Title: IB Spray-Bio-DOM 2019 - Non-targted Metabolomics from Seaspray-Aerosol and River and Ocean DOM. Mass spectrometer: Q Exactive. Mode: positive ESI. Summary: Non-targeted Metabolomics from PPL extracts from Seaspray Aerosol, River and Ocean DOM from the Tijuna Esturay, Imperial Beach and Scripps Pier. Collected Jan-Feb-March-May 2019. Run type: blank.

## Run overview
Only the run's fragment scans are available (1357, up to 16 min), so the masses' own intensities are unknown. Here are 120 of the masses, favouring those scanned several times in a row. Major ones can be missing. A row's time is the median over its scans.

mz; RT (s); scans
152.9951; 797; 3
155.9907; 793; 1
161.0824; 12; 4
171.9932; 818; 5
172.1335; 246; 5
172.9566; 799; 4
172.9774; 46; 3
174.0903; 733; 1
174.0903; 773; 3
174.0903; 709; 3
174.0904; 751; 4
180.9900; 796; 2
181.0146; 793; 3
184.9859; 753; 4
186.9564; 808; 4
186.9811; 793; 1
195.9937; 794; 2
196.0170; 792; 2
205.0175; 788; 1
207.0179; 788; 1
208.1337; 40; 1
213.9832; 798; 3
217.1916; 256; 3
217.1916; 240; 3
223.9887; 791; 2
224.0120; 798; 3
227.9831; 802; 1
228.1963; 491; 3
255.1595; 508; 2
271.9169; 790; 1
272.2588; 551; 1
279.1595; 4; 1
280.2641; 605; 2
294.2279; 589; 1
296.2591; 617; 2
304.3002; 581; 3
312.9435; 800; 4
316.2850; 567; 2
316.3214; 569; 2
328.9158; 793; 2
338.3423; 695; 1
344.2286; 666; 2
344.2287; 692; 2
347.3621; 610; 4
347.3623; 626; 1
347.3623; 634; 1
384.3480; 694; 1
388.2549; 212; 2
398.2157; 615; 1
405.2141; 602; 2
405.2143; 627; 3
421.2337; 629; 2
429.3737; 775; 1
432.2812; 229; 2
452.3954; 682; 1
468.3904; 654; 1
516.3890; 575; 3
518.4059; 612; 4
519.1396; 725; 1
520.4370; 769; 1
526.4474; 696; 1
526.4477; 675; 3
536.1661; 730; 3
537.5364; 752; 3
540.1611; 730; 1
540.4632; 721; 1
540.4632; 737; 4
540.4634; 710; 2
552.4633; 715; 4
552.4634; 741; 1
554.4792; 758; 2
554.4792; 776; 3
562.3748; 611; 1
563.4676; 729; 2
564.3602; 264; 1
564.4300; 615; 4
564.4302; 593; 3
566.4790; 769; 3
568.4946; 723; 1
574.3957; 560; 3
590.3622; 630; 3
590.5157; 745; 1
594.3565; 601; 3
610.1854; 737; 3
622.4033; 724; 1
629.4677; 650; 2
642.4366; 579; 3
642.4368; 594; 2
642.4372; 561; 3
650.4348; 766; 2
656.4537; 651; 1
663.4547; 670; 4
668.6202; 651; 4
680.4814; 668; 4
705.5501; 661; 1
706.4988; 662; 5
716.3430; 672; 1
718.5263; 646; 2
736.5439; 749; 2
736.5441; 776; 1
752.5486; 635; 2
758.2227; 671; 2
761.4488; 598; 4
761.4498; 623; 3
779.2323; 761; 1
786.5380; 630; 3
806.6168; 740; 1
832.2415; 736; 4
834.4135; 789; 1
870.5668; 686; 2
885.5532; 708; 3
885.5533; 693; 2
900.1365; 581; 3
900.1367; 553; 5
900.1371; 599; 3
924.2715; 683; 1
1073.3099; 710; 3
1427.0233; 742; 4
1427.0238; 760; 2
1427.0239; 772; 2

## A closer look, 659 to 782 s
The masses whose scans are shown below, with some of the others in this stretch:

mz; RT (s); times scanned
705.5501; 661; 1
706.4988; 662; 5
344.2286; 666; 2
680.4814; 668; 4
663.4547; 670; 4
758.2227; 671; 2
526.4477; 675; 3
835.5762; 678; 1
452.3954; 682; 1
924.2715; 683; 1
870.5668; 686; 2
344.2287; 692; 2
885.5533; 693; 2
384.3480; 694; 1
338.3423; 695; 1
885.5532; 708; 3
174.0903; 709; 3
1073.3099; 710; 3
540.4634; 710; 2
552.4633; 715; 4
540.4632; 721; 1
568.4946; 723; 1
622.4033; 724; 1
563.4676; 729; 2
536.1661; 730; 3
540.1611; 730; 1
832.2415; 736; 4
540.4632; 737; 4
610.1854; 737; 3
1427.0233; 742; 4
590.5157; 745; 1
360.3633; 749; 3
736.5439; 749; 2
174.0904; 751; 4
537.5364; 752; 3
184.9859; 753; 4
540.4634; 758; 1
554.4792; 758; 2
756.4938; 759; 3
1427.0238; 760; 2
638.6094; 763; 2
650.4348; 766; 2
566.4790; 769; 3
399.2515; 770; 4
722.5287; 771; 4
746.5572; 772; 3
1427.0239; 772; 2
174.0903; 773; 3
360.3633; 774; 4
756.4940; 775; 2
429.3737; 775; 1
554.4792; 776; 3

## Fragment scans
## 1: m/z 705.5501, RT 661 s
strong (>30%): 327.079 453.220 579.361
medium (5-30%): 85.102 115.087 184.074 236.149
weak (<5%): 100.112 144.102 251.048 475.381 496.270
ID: By mass alone: 115.087 C5H11N2O+, 85.102 C6H13+. No confident formula. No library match.

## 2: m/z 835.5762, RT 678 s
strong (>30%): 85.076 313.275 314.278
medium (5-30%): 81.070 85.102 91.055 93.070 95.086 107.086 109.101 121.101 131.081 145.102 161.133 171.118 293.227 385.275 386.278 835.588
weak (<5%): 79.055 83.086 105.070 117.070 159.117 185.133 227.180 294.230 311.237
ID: By mass alone: 109.101 C8H13+, 95.086 C7H11+, 93.070 C7H9+, 85.076 C4H9N2+, 81.070 C6H9+. No confident formula. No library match.

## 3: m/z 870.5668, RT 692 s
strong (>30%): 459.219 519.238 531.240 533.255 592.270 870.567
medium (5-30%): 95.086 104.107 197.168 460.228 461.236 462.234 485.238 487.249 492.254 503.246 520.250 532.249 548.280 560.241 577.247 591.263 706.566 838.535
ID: By mass alone: 104.107 C5H14NO+, 95.086 C7H11+. No confident formula. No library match.

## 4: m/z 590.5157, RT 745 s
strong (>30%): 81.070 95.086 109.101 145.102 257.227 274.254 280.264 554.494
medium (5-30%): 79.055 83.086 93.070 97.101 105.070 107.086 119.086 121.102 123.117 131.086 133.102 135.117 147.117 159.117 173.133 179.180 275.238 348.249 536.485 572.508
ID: Mass differences fit 2 H2O to 554.494, 3 H2O to 536.485. A weak lead: Cer 37:4;O3, C37H67NO4, [M+H]+.

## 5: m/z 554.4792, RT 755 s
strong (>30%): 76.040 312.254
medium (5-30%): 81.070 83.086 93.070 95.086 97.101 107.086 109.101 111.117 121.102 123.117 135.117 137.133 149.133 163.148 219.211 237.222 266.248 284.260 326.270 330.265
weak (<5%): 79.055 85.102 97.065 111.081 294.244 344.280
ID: Composition C33H64NO5+; not identified further. Likely class: Carboxylic acids and derivatives.

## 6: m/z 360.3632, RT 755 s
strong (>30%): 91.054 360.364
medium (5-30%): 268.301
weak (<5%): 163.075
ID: [M]+ of C25H46N: Cetalkonium, CCCCCCCCCCCCCCCC[N+](C)(C)Cc1ccccc1, or an isomer much like it. Likely class: Benzene and substituted derivatives.

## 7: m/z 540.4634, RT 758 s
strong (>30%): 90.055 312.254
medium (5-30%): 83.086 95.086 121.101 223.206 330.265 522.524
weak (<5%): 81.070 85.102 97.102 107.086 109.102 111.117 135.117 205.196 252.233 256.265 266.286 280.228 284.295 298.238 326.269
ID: Likely formula C32H61NO5 ([M+H]+, ion C32H62NO5+). Likely class: Carboxylic acids and derivatives.

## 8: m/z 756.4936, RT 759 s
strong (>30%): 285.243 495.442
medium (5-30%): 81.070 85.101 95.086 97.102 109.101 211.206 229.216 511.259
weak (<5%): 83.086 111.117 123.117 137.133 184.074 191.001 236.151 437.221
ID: The fragments point to sulfoquinovosyldiacylglycerol: SQDG 14:0_14:0, C37H70O12S, [M+NH4]+. Branching and the place of the chain on the backbone are not determined.

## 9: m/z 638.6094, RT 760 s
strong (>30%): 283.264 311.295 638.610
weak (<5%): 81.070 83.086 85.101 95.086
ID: Composition C40H80NO4+; not identified further.

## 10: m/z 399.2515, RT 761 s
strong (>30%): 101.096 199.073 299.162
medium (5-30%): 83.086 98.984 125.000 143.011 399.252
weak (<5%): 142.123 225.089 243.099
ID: [M+H]+, C18H39O7P, CCCCOCCOP(=O)(OCCOCCCC)OCCOCCCC, Tri(butoxyethyl)phosphate [level 2]. (Organic acids and derivatives / Organic phosphoric acids and derivatives)

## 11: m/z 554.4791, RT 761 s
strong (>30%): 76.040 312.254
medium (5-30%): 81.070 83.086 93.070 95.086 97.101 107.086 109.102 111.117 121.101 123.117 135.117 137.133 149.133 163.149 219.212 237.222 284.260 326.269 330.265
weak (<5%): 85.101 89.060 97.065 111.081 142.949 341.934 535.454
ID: Composition C33H64NO5+; not identified further. Likely class: Carboxylic acids and derivatives.

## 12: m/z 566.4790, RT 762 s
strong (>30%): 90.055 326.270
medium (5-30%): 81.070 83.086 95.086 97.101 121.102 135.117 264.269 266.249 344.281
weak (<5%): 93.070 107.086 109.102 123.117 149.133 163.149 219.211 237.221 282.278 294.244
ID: Composition C34H64NO5+; not identified further. Likely class: Carboxylic acids and derivatives.

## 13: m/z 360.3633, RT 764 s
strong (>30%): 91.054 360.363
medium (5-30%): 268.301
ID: Composition C25H46N+; not identified further. Likely class: Benzene and substituted derivatives.

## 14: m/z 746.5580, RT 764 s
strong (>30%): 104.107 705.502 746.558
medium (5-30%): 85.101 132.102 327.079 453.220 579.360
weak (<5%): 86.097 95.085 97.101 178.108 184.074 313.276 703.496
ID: Likely formula C44H75NO8 ([M+H]+, ion C44H76NO8+). Likely class: Glycerolipids.

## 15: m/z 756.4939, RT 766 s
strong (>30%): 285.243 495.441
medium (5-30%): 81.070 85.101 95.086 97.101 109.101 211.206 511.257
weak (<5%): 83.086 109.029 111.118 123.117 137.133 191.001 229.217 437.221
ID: sulfoquinovosyldiacylglycerol; SQDG 14:0_14:0; C37H70O12S; [M+NH4]+.

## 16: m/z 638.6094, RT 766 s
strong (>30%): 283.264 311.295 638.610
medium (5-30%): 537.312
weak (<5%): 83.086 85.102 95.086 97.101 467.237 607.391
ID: Composition C40H80NO4+; not identified further.

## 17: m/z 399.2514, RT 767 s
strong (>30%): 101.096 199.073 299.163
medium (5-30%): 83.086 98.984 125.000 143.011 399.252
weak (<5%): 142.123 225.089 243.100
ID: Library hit: Tri(butoxyethyl)phosphate; C18H39O7P; [M+H]+; CCCCOCCOP(=O)(OCCOCCCC)OCCOCCCC. (Organic acids and derivatives > Organic phosphoric acids and derivatives)

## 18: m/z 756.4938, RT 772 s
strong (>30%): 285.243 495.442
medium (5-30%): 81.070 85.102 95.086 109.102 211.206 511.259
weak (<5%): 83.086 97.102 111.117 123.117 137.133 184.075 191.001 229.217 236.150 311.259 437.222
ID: SQDG 14:0_14:0, C37H70O12S, [M+NH4]+; sulfoquinovosyldiacylglycerol by its class-specific fragments.

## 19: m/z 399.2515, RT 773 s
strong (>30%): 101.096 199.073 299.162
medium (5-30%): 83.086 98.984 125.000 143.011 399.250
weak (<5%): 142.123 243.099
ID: [M+H]+ of Tri(butoxyethyl)phosphate (C18H39O7P); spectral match. CCCCOCCOP(=O)(OCCOCCCC)OCCOCCCC. Class: Organic acids and derivatives / Organic phosphoric acids and derivatives.

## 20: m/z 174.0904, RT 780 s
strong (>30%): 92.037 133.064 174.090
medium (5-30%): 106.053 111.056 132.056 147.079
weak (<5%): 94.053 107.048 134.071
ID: By mass alone: 132.056 C7H6N3+. No confident formula. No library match.

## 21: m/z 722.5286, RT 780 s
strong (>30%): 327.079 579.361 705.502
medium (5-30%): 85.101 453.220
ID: Mass differences fit NH3 to 705.502. Ion formula probably C45H73NO4P+.
Ranked candidates for C45H69O4P [M+NH4]+: tris(4-nonylphenyl) phosphate, CCCCCCCCCc1ccc(OP(=O)(Oc2ccc(CCCCCCCCC)cc2)Oc2ccc(CCCCCCCCC)cc2)cc1, p=20%; tris(2-nonylphenyl) phosphate, CCCCCCCCCc1ccccc1OP(=O)(Oc1ccccc1CCCCCCCCC)Oc1ccccc1CCCCCCCCC, p=5%; (3-nonylphenyl) bis(4-nonylphenyl) phosphate, CCCCCCCCCc1ccc(OP(=O)(Oc2ccc(CCCCCCCCC)cc2)Oc2cccc(CCCCCCCCC)c2)cc1, p=3%; CC(C)CCCCCCc1ccc(OP(=O)(Oc2ccc(CCCCCCC(C)C)cc2)Oc2ccc(CCCCCCC(C)C)cc2)cc1 (in silico), p=3%; not listed, p=69%

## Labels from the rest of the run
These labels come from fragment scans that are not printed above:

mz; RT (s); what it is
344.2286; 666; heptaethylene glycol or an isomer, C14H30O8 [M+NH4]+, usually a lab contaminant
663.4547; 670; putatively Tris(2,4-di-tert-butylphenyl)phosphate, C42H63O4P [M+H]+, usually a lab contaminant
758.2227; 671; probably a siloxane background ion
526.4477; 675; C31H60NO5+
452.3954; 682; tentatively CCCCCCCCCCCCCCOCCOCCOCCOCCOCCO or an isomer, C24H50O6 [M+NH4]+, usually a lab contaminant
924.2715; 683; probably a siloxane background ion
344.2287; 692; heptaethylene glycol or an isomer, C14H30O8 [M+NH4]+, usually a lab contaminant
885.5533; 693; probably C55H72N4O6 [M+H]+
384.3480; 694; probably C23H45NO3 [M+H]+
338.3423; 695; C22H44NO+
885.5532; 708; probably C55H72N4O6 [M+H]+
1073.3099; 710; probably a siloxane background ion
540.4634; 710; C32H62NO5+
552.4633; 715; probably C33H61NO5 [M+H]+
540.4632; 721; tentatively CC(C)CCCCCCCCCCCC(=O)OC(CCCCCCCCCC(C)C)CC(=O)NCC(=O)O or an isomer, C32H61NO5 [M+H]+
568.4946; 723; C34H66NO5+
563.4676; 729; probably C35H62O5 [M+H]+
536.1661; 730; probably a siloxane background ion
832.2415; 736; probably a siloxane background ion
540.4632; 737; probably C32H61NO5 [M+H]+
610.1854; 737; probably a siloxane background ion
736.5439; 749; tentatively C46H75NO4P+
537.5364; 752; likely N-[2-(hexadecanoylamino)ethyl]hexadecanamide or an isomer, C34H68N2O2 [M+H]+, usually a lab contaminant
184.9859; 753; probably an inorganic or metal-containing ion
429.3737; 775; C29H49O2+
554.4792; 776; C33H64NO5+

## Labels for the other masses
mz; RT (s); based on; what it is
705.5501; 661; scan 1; unknown
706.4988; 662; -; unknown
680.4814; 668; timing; probably [M+NH4]+ of the molecule that gives 663.4547 (putatively Tris(2,4-di-tert-butylphenyl)phosphate), usually a lab contaminant
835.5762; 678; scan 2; unknown
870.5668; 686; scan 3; unknown
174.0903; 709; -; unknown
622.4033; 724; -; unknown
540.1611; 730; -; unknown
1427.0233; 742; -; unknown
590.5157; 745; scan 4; tentatively Cer 37:4;O3, C37H67NO4 [M+H]+
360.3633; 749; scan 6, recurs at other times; Cetalkonium or an isomer, C25H46N [M]+, usually a lab contaminant (perhaps background, or a peak's tail)
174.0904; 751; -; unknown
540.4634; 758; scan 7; probably C32H61NO5 [M+H]+
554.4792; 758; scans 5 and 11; C33H64NO5+
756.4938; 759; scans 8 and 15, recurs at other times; SQDG 14:0_14:0, C37H70O12S [M+NH4]+ (perhaps background, or a peak's tail)
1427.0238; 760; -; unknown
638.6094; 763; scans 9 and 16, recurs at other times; C40H80NO4+ (perhaps background, or a peak's tail)
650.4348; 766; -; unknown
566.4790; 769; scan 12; C34H64NO5+
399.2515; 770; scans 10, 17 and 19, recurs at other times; putatively Tri(butoxyethyl)phosphate, C18H39O7P [M+H]+, usually a lab contaminant (perhaps background, or a peak's tail)
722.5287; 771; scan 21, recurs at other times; tentatively C45H73NO4P+ (perhaps background, or a peak's tail)
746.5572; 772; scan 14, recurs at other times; probably C44H75NO8 [M+H]+ (perhaps background, or a peak's tail)
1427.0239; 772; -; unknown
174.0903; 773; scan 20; unknown
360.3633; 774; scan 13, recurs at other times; C25H46N+ (perhaps background, or a peak's tail)
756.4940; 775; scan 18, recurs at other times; SQDG 14:0_14:0, C37H70O12S [M+NH4]+ (perhaps background, or a peak's tail)

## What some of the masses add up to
- At 670 s, 2 masses probably come from one molecule, putatively Tris(2,4-di-tert-butylphenyl)phosphate (C42H63O4P), usually a lab contaminant: 663.4547 [M+H]+ and 680.4814 [M+NH4]+.